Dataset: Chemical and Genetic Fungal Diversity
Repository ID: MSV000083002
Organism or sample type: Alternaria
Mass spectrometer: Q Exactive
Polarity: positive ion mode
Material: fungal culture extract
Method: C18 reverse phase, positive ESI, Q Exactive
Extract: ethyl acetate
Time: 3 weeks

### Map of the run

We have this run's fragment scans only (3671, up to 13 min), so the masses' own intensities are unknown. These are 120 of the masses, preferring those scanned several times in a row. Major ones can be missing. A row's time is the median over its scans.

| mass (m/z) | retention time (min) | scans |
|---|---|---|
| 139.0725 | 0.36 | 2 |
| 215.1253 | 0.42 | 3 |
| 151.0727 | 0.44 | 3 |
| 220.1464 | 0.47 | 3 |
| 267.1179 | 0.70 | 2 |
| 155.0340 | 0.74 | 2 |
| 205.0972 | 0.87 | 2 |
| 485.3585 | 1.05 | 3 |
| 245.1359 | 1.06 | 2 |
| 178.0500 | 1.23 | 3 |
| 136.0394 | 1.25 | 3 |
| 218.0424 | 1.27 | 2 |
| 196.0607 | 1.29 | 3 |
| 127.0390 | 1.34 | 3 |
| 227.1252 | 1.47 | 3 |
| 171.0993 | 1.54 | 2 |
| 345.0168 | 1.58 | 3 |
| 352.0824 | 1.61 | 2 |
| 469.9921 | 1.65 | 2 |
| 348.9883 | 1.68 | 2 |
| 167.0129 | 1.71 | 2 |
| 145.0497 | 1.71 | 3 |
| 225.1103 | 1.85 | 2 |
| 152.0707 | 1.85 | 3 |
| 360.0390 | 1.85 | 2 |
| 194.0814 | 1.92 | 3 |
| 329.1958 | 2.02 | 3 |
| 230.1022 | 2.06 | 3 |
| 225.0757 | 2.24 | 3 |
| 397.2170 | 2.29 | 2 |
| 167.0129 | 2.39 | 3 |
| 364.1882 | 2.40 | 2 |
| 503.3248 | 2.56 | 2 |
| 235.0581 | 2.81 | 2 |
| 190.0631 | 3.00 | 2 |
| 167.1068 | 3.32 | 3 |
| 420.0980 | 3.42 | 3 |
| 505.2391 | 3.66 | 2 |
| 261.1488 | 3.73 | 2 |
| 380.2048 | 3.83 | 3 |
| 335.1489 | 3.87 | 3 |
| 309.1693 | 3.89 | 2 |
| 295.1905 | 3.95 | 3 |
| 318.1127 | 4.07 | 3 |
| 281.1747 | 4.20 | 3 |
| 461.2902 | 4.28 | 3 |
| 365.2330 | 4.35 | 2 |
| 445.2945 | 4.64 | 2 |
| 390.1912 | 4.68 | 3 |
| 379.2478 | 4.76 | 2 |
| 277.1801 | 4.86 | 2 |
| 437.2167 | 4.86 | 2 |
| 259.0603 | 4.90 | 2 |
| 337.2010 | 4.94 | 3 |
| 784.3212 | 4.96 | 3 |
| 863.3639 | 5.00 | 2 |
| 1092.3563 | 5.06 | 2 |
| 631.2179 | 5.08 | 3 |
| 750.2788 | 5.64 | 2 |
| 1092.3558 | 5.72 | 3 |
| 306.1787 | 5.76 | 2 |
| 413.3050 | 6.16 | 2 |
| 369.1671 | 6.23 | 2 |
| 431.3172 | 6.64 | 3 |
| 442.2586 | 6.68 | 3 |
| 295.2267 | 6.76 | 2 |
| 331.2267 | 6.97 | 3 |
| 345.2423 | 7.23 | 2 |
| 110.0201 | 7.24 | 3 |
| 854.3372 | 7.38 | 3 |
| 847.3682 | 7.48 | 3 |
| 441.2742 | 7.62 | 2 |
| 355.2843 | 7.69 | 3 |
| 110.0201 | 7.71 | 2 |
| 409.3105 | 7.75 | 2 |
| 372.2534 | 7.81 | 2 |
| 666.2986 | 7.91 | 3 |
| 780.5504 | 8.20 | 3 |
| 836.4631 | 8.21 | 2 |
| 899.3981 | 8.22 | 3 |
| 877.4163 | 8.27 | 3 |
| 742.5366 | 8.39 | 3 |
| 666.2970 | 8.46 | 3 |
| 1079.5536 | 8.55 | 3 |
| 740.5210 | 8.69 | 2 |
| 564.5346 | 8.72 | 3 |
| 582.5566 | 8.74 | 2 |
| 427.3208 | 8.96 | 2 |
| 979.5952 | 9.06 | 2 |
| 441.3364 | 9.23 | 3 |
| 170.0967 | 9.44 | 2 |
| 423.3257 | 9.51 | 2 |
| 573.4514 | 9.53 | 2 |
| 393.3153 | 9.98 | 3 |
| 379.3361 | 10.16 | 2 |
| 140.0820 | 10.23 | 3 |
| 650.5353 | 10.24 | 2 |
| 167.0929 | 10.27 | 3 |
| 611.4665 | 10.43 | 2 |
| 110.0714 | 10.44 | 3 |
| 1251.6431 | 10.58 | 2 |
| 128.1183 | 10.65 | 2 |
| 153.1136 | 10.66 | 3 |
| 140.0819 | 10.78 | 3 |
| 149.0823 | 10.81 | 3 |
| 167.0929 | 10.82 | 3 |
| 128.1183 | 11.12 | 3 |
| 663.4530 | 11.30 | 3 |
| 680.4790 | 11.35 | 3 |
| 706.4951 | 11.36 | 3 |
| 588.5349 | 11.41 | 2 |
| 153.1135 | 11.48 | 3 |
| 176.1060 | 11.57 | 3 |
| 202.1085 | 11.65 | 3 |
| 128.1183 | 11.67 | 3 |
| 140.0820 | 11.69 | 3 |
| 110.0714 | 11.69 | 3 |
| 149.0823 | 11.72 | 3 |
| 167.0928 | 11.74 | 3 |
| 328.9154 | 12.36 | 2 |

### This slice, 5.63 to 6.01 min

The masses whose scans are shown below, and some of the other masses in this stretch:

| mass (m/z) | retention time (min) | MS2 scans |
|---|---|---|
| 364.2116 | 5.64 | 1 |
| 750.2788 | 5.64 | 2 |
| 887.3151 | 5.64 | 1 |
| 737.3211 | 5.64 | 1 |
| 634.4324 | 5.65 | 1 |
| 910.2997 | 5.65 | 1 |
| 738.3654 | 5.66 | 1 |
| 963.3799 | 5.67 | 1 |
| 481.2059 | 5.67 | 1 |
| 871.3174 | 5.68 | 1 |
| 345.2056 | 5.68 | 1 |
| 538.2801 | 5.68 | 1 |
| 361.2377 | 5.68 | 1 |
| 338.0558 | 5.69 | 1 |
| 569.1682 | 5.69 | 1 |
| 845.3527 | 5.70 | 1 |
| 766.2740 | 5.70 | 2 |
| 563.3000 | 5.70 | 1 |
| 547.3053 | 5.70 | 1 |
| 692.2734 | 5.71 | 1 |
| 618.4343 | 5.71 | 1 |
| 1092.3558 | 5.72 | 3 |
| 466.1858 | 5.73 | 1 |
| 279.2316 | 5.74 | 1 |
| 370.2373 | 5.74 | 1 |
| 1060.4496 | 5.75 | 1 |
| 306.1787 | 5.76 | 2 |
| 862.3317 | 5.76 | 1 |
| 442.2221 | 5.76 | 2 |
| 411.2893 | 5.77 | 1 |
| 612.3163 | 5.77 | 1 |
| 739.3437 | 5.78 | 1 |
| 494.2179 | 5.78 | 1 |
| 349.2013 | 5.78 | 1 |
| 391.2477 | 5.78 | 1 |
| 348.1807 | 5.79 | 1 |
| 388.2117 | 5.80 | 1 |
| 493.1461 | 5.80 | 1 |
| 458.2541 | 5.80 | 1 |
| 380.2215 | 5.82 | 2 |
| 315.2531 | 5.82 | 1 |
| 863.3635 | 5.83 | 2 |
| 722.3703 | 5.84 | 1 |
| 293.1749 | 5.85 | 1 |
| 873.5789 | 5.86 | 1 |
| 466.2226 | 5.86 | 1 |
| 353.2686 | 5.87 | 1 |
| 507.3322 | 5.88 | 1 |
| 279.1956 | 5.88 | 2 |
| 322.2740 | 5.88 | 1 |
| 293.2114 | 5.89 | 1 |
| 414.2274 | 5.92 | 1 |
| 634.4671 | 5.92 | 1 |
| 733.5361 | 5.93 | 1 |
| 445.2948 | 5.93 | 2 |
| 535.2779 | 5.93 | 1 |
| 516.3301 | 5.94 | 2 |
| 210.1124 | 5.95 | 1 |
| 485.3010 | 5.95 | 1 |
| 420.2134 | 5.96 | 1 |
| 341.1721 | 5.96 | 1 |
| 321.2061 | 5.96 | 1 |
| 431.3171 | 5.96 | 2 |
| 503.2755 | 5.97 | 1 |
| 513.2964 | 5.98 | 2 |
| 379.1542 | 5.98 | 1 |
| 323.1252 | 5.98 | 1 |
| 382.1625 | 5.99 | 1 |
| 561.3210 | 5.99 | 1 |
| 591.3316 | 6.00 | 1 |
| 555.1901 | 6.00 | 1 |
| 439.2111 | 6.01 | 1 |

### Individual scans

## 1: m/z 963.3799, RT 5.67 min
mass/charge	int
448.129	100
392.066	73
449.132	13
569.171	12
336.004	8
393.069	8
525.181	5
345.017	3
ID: Best ion formula, uncertain: C52H60NaO16+. Another ion of the same compound would help confirm this. Estimated probability 0.64.
Fragment ions: m/z 448.129 C27H21NaO5+•; m/z 392.066 C23H13NaO5+•

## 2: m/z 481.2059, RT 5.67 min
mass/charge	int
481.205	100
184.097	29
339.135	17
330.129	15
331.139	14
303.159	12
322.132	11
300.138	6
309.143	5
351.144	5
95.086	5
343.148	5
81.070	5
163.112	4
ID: Low-mass fragments fit 163.112 C11H15O+, 95.086 C7H11+, 81.070 C6H9+. Formula: undetermined. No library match.

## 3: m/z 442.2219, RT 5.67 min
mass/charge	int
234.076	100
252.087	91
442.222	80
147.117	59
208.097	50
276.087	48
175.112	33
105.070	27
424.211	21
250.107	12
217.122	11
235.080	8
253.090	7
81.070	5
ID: Composition C25H32NO6+; not identified further. Estimated probability 0.99.
Fragment ions: m/z 442.222 C25H32NO6+ (precursor); m/z 424.211 C25H30NO5+ loss of H2O; m/z 276.087 C14H14NO5+; m/z 252.087 C12H14NO5+; m/z 250.107 C13H16NO4+; m/z 234.076 C12H12NO4+; m/z 217.122 C14H17O2+; m/z 208.097 C11H14NO3+; m/z 175.112 C12H15O+; m/z 147.117 C11H15+; m/z 105.070 C8H9+; m/z 81.070 C6H9+

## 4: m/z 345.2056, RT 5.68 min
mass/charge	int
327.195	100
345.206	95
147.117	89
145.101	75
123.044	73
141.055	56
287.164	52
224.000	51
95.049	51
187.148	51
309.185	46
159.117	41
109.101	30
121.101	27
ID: Composition C21H29O4+; not identified further. Estimated probability 1.00.
Fragment ions: m/z 345.206 C21H29O4+ (precursor); m/z 327.195 C21H27O3+ loss of H2O; m/z 309.185 C21H25O2+ loss of 2 H2O; m/z 287.164 C18H23O3+ loss of C3H6O; m/z 187.148 C14H19+; m/z 159.117 C12H15+; m/z 147.117 C11H15+; m/z 145.101 C11H13+; m/z 141.055 C7H9O3+; m/z 123.044 C7H7O2+; m/z 121.101 C9H13+; m/z 109.101 C8H13+; m/z 95.049 C6H7O+

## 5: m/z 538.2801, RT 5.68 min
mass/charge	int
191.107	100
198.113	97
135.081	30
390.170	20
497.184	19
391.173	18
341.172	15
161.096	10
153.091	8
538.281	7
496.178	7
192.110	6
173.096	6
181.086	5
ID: Low-mass fragments fit 153.091 C9H13O2+, 135.081 C9H11O+. Ranked ion formulas (unconfirmed): C26H45NNaO7S+, score 0.09. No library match.

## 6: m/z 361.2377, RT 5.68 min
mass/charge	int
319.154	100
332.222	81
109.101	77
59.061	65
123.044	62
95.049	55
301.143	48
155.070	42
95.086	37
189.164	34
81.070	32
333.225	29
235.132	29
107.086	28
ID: C22H33O4+; most likely C22H32O4 as [M+H]+. No structure assigned. This scan alone may not settle the call. Estimated probability 0.76.
Fragment ions: m/z 235.132 C14H19O3+; m/z 189.164 C14H21+; m/z 155.070 C8H11O3+; m/z 123.044 C7H7O2+; m/z 109.101 C8H13+; m/z 107.086 C8H11+; m/z 95.086 C7H11+; m/z 95.049 C6H7O+; m/z 81.070 C6H9+

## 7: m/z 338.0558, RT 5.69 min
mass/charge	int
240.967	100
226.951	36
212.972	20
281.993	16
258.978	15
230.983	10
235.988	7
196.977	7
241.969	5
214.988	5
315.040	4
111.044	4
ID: Likely inorganic or metal-containing ion. Estimated probability 0.80.

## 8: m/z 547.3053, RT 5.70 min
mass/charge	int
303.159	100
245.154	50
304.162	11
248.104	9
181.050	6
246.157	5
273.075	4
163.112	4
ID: Best ion formula, uncertain: C34H43O6+. Another ion of the same compound would help confirm this. Estimated probability 0.70.
Fragment ions: m/z 303.159 C18H23O4+; m/z 273.075 C15H13O5+; m/z 245.154 C16H21O2+; m/z 181.050 C9H9O4+

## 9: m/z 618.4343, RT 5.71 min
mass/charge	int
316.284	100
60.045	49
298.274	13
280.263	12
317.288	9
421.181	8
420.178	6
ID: Low-mass fragments fit 60.045 C2H6NO+. Ranked ion formulas (unconfirmed): C34H61NNaO7+, score 0.18. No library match.

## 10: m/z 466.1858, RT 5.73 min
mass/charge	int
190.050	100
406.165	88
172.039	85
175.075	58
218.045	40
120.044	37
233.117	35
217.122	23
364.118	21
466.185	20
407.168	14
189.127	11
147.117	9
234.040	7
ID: C26H28NO7+; most likely C26H27NO7 as [M+H]+. No structure assigned. Estimated probability 0.80.
Fragment ions: m/z 466.185 C26H28NO7+ (precursor); m/z 406.165 C24H24NO5+ loss of C2H4O2; m/z 364.118 C21H18NO5+; m/z 234.040 C11H8NO5+; m/z 233.117 C14H17O3+; m/z 218.045 C11H8NO4+; m/z 217.122 C14H17O2+; m/z 190.050 C10H8NO3+; m/z 189.127 C13H17O+; m/z 175.075 C11H11O2+; m/z 172.039 C10H6NO2+; m/z 147.117 C11H15+; m/z 120.044 C7H6NO+

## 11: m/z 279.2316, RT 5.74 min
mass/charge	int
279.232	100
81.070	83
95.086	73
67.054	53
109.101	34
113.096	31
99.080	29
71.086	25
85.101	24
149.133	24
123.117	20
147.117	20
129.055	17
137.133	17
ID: Composition C18H31O2+; not identified further. Estimated probability 1.00.
Fragment ions: m/z 279.232 C18H31O2+ (precursor); m/z 149.133 C11H17+; m/z 147.117 C11H15+; m/z 137.133 C10H17+; m/z 123.117 C9H15+; m/z 113.096 C7H13O+; m/z 109.101 C8H13+; m/z 99.080 C6H11O+; m/z 95.086 C7H11+; m/z 85.101 C6H13+; m/z 81.070 C6H9+; m/z 71.086 C5H11+; m/z 67.054 C5H7+

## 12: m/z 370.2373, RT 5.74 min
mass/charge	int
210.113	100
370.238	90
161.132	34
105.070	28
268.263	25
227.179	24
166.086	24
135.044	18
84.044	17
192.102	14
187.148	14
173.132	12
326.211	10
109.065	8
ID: Composition C23H32NO3+; not identified further. Estimated probability 0.93.
Fragment ions: m/z 370.238 C23H32NO3+ (precursor); m/z 326.211 C21H28NO2+ loss of C2H4O; m/z 227.179 C17H23+; m/z 210.113 C11H16NO3+; m/z 192.102 C11H14NO2+; m/z 187.148 C14H19+; m/z 173.132 C13H17+; m/z 166.086 C9H12NO2+; m/z 161.132 C12H17+; m/z 135.044 C8H7O2+; m/z 109.065 C7H9O+; m/z 105.070 C8H9+; m/z 84.044 C4H6NO+

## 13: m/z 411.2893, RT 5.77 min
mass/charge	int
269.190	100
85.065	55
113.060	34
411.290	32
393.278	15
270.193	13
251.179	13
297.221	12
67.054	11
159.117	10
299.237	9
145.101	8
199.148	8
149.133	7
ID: Composition C27H39O3+; not identified further. Estimated probability 1.00.
Fragment ions: m/z 411.290 C27H39O3+ (precursor); m/z 393.278 C27H37O2+ loss of H2O; m/z 299.237 C21H31O+; m/z 297.221 C21H29O+; m/z 269.190 C19H25O+; m/z 251.179 C19H23+; m/z 199.148 C15H19+; m/z 159.117 C12H15+; m/z 149.133 C11H17+; m/z 145.101 C11H13+; m/z 113.060 C6H9O2+; m/z 85.065 C5H9O+; m/z 67.054 C5H7+

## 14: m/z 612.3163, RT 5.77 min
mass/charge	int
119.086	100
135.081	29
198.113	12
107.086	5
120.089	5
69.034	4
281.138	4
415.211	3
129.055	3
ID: Best ion formula, uncertain: C34H46NO9+. Another ion of the same compound would help confirm this. Estimated probability 0.56.
Fragment ions: m/z 198.113 C10H16NO3+; m/z 135.081 C9H11O+; m/z 119.086 C9H11+; m/z 107.086 C8H11+; m/z 69.034 C4H5O+

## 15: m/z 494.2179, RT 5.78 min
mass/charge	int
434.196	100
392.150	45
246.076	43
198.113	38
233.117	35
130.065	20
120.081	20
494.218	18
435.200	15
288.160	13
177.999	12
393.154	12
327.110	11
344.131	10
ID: Best ion formula, uncertain: C28H32NO7+. Estimated probability 0.65.
Fragment ions: m/z 494.218 C28H32NO7+ (precursor); m/z 434.196 C26H28NO5+ loss of C2H4O2; m/z 392.150 C23H22NO5+; m/z 327.110 C18H17NO5+•; m/z 288.160 C17H22NO3+; m/z 246.076 C13H12NO4+; m/z 233.117 C14H17O3+; m/z 198.113 C10H16NO3+; m/z 177.999 C4H4NO7+; m/z 130.065 C9H8N+; m/z 120.081 C8H10N+

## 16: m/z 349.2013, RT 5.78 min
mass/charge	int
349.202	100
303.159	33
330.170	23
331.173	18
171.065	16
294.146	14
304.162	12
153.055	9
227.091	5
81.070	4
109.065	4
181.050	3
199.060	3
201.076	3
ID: C20H29O5+; most likely C20H28O5 as [M+H]+. No structure assigned. Estimated probability 0.82.
Fragment ions: m/z 349.202 C20H29O5+ (precursor); m/z 303.159 C18H23O4+ loss of C2H6O; m/z 294.146 C16H22O5+•; m/z 227.091 C11H15O5+; m/z 201.076 C9H13O5+; m/z 199.060 C9H11O5+; m/z 181.050 C9H9O4+; m/z 171.065 C8H11O4+; m/z 153.055 C8H9O3+; m/z 109.065 C7H9O+; m/z 81.070 C6H9+

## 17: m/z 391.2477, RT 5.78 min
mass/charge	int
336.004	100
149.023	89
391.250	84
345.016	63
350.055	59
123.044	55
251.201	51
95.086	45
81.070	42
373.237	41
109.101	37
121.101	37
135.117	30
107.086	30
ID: C23H35O5+; most likely C23H34O5 as [M+H]+. No structure assigned. This scan alone may not settle the call. Estimated probability 0.83.
Fragment ions: m/z 391.250 C23H35O5+ (precursor); m/z 373.237 C23H33O4+ loss of H2O; m/z 251.201 C16H27O2+; m/z 149.023 C8H5O3+; m/z 135.117 C10H15+; m/z 123.044 C7H7O2+; m/z 121.101 C9H13+; m/z 109.101 C8H13+; m/z 107.086 C8H11+; m/z 95.086 C7H11+; m/z 81.070 C6H9+

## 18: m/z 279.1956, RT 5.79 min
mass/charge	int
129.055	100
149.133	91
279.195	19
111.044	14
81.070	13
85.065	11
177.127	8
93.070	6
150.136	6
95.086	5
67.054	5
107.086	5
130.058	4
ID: Composition C17H27O3+; not identified further. Estimated probability 0.99.
Fragment ions: m/z 279.195 C17H27O3+ (precursor); m/z 177.127 C12H17O+; m/z 149.133 C11H17+; m/z 129.055 C6H9O3+; m/z 111.044 C6H7O2+; m/z 107.086 C8H11+; m/z 95.086 C7H11+; m/z 93.070 C7H9+; m/z 85.065 C5H9O+; m/z 81.070 C6H9+; m/z 67.054 C5H7+

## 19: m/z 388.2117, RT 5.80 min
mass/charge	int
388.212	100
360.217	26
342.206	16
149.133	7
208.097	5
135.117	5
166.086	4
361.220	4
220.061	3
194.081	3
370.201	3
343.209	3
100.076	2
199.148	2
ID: Composition C22H30NO5+; not identified further. Estimated probability 0.99.
Fragment ions: m/z 388.212 C22H30NO5+ (precursor); m/z 370.201 C22H28NO4+ loss of H2O; m/z 360.217 C21H30NO4+ loss of CO; m/z 342.206 C21H28NO3+ loss of CH2O2; m/z 220.061 C11H10NO4+; m/z 208.097 C11H14NO3+; m/z 199.148 C15H19+; m/z 194.081 C10H12NO3+; m/z 166.086 C9H12NO2+; m/z 149.133 C11H17+; m/z 135.117 C10H15+; m/z 100.076 C5H10NO+

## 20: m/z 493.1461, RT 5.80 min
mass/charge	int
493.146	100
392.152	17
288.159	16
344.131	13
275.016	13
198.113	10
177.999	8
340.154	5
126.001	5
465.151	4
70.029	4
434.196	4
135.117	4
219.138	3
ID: Best ion formula, uncertain: C25H26NaO9+. Another ion of the same compound would help confirm this.

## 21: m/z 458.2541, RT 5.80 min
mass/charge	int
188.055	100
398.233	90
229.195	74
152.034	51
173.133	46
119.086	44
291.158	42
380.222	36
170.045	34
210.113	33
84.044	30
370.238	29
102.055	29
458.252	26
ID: C26H36NO6+; most likely C26H35NO6 as [M+H]+. No structure assigned. Estimated probability 0.93.
Fragment ions: m/z 458.252 C26H36NO6+ (precursor); m/z 398.233 C24H32NO4+ loss of C2H4O2; m/z 380.222 C24H30NO3+ loss of C2H6O3; m/z 370.238 C23H32NO3+ loss of C3H4O3; m/z 291.158 C17H23O4+; m/z 229.195 C17H25+; m/z 210.113 C11H16NO3+; m/z 188.055 C7H10NO5+; m/z 173.133 C13H17+; m/z 170.045 C7H8NO4+; m/z 152.034 C7H6NO3+; m/z 119.086 C9H11+; m/z 102.055 C4H8NO2+; m/z 84.044 C4H6NO+

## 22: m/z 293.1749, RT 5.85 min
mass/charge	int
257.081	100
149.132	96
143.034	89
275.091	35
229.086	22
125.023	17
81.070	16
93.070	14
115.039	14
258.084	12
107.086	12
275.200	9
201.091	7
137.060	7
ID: Composition C17H25O4+; not identified further. Estimated probability 0.98.
Fragment ions: m/z 149.132 C11H17+; m/z 143.034 C6H7O4+; m/z 137.060 C8H9O2+; m/z 125.023 C6H5O3+; m/z 115.039 C5H7O3+; m/z 107.086 C8H11+; m/z 93.070 C7H9+; m/z 81.070 C6H9+

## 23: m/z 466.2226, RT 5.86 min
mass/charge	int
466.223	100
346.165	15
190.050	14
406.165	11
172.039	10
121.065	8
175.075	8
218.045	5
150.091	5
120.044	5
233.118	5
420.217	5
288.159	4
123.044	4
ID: C27H32NO6+; most likely C27H31NO6 as [M+H]+. No structure assigned. Estimated probability 0.83.
Fragment ions: m/z 466.223 C27H32NO6+ (precursor); m/z 420.217 C26H30NO4+ loss of CH2O2; m/z 406.165 C24H24NO5+ loss of C3H8O; m/z 346.165 C19H24NO5+; m/z 288.159 C17H22NO3+; m/z 233.118 C14H17O3+; m/z 218.045 C11H8NO4+; m/z 190.050 C10H8NO3+; m/z 175.075 C11H11O2+; m/z 172.039 C10H6NO2+; m/z 150.091 C9H12NO+; m/z 123.044 C7H7O2+; m/z 121.065 C8H9O+; m/z 120.044 C7H6NO+

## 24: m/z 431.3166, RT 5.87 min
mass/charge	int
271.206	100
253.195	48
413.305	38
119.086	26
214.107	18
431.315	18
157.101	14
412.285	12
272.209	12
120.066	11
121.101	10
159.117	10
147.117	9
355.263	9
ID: C27H43O4+; most likely C27H42O4 as [M+H]+. No structure assigned. Estimated probability 0.98.
Fragment ions: m/z 431.315 C27H43O4+ (precursor); m/z 413.305 C27H41O3+ loss of H2O; m/z 355.263 C24H35O2+ loss of C3H8O2; m/z 271.206 C19H27O+; m/z 253.195 C19H25+; m/z 159.117 C12H15+; m/z 157.101 C12H13+; m/z 147.117 C11H15+; m/z 121.101 C9H13+; m/z 119.086 C9H11+

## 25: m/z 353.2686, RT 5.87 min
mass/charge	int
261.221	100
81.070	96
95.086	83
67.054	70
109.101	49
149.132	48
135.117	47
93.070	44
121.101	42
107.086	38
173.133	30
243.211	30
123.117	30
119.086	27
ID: Lipid MG 18:3 (C21H36O4, [M+H]+), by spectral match. The chain is known only by its carbons and double bonds.
Fragment ions: m/z 261.221 C18H29O+ loss of C3H8O3; m/z 243.211 C18H27+; m/z 173.133 C13H17+; m/z 149.132 C11H17+; m/z 135.117 C10H15+; m/z 123.117 C9H15+; m/z 121.101 C9H13+; m/z 119.086 C9H11+; m/z 109.101 C8H13+; m/z 107.086 C8H11+; m/z 95.086 C7H11+; m/z 93.070 C7H9+; m/z 81.070 C6H9+; m/z 67.054 C5H7+

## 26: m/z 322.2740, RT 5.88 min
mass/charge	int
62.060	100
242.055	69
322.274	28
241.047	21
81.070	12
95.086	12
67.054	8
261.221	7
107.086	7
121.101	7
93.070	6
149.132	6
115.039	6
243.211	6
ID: Level 3: NAE 18:3 | C20H35NO2 | [M+H]+.
Fragment ions: m/z 322.274 C20H36NO2+ (precursor); m/z 261.221 C18H29O+ loss of C2H7NO; m/z 243.211 C18H27+; m/z 149.132 C11H17+; m/z 121.101 C9H13+; m/z 107.086 C8H11+; m/z 95.086 C7H11+; m/z 93.070 C7H9+; m/z 81.070 C6H9+; m/z 67.054 C5H7+; m/z 62.060 C2H8NO+

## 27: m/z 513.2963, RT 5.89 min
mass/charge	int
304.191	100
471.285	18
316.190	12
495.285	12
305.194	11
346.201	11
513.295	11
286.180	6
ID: Composition C29H41N2O6+; not identified further. Estimated probability 0.94.
Fragment ions: m/z 513.295 C29H41N2O6+ (precursor); m/z 495.285 C29H39N2O5+ loss of H2O; m/z 471.285 C27H39N2O5+ loss of C2H2O; m/z 346.201 C20H28NO4+; m/z 316.190 C19H26NO3+; m/z 304.191 C18H26NO3+; m/z 286.180 C18H24NO2+

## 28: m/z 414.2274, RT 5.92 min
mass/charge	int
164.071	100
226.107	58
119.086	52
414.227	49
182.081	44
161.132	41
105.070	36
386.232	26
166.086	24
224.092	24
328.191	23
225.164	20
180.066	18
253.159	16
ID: Composition C24H32NO5+; not identified further. Estimated probability 0.98.
Fragment ions: m/z 414.227 C24H32NO5+ (precursor); m/z 386.232 C23H32NO4+ loss of CO; m/z 328.191 C20H26NO3+ loss of C4H6O2; m/z 253.159 C18H21O+; m/z 226.107 C11H16NO4+; m/z 225.164 C17H21+; m/z 224.092 C11H14NO4+; m/z 182.081 C9H12NO3+; m/z 180.066 C9H10NO3+; m/z 166.086 C9H12NO2+; m/z 164.071 C9H10NO2+; m/z 161.132 C12H17+; m/z 119.086 C9H11+; m/z 105.070 C8H9+

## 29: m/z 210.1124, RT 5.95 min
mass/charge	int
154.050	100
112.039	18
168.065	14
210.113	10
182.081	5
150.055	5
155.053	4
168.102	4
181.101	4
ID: Composition C11H16NO3+; not identified further. Estimated probability 1.00.
Fragment ions: m/z 210.113 C11H16NO3+ (precursor); m/z 182.081 C9H12NO3+ loss of C2H4; m/z 168.102 C9H14NO2+ loss of C2H2O; m/z 168.065 C8H10NO3+ loss of C3H6; m/z 154.050 C7H8NO3+ loss of C4H8; m/z 150.055 C8H8NO2+ loss of C3H8O; m/z 112.039 C5H6NO2+ loss of C6H10O

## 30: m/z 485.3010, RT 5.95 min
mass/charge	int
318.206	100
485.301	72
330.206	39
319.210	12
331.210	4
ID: C28H41N2O5+; most likely C28H40N2O5 as [M+H]+. No structure assigned. Estimated probability 0.78.
Fragment ions: m/z 485.301 C28H41N2O5+ (precursor); m/z 330.206 C20H28NO3+; m/z 318.206 C19H28NO3+
Ranked candidates for C28H40N2O5 [M+H]+: CCC1CN2CCc3cc(OC)c(OC)c(O)c3C2CC1CC1NCCC2CC(=O)C(OC)=CC21 (in silico), p=8%; CCC1CN2CCc3c(cc(OC)c(OC)c3O)C2CC1CC1NCCC2CC(=O)C(OC)=CC21 (in silico), p=6%; not listed, p=86%

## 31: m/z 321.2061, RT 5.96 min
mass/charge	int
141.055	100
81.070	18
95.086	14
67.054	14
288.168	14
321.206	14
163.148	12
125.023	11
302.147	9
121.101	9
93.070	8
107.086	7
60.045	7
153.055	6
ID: Composition C19H29O4+; not identified further. Estimated probability 0.98.
Fragment ions: m/z 321.206 C19H29O4+ (precursor); m/z 163.148 C12H19+; m/z 153.055 C8H9O3+; m/z 141.055 C7H9O3+; m/z 125.023 C6H5O3+; m/z 121.101 C9H13+; m/z 107.086 C8H11+; m/z 95.086 C7H11+; m/z 93.070 C7H9+; m/z 81.070 C6H9+; m/z 67.054 C5H7+

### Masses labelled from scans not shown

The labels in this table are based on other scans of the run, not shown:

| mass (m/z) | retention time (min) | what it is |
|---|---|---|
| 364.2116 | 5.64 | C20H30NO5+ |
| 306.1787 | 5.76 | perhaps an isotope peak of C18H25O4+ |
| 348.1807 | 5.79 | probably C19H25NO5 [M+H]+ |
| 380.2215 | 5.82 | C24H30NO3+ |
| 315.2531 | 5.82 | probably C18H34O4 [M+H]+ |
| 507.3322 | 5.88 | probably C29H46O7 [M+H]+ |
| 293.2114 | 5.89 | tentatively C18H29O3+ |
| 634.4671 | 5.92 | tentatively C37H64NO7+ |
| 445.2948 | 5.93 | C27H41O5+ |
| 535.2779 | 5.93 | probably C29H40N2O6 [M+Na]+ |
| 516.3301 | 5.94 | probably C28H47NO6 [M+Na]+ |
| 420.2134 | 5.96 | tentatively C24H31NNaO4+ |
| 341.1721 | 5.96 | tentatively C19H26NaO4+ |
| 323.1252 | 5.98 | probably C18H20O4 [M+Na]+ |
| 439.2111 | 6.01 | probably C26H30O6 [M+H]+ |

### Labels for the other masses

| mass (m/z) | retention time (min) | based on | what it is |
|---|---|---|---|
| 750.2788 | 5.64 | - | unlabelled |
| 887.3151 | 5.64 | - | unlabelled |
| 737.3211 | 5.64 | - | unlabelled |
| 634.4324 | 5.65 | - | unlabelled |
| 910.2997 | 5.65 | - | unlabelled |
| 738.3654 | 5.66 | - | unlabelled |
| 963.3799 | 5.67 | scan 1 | tentatively C52H60NaO16+ |
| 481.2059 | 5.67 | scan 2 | unlabelled |
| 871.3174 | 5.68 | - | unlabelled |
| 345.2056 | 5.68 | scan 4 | C21H29O4+ |
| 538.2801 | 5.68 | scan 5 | unlabelled |
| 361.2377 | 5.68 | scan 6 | probably C22H32O4 [M+H]+ |
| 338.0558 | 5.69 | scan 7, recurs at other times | probably an inorganic or metal-containing ion (perhaps background, or a peak's tail) |
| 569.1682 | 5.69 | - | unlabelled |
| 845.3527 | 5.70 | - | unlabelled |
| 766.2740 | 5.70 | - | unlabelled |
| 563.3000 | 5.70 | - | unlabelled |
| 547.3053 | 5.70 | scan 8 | tentatively C34H43O6+ |
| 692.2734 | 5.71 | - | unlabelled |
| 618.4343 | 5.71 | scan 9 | unlabelled |
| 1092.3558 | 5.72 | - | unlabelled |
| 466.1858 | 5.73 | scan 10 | probably C26H27NO7 [M+H]+ |
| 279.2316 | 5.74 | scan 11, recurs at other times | C18H31O2+ (perhaps background, or a peak's tail) |
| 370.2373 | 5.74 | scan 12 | C23H32NO3+ |
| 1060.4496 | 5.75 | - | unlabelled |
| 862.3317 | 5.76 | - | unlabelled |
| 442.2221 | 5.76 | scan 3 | C25H32NO6+ |
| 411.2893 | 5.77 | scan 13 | C27H39O3+ |
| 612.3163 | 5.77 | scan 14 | tentatively C34H46NO9+ |
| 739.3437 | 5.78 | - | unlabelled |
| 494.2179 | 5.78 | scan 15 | tentatively C28H32NO7+ |
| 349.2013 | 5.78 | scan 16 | probably C20H28O5 [M+H]+ |
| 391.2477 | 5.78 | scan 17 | probably C23H34O5 [M+H]+ |
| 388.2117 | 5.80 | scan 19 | C22H30NO5+ |
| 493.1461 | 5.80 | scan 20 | tentatively C25H26NaO9+ |
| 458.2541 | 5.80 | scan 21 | probably C26H35NO6 [M+H]+ |
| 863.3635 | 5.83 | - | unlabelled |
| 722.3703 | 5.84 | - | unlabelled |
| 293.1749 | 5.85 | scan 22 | C17H25O4+ |
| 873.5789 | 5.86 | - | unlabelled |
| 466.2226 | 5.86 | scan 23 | probably C27H31NO6 [M+H]+ |
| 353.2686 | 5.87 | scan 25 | putatively MG 18:3, C21H36O4 [M+H]+ |
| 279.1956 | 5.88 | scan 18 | C17H27O3+ |
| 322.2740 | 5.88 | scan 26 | NAE 18:3, C20H35NO2 [M+H]+ |
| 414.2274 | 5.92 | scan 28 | C24H32NO5+ |
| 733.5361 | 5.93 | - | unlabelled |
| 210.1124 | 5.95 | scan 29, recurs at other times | C11H16NO3+ (perhaps background, or a peak's tail) |
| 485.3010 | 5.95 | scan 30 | probably C28H40N2O5 [M+H]+ |
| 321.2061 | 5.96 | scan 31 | C19H29O4+ |
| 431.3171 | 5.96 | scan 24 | probably C27H42O4 [M+H]+ |
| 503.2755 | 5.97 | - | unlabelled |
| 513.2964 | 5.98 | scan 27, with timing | probably [M+H]+ of the molecule that gives 535.2779 (C29H40N2O6) |
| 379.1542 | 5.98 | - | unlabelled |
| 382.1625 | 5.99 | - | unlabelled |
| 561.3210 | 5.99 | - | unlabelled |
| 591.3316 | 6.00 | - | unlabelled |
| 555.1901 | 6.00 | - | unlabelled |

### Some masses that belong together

- At 5.93 min, 2 masses probably come from one molecule, C29H40N2O6: 535.2779 [M+Na]+ and 513.2964 [M+H]+.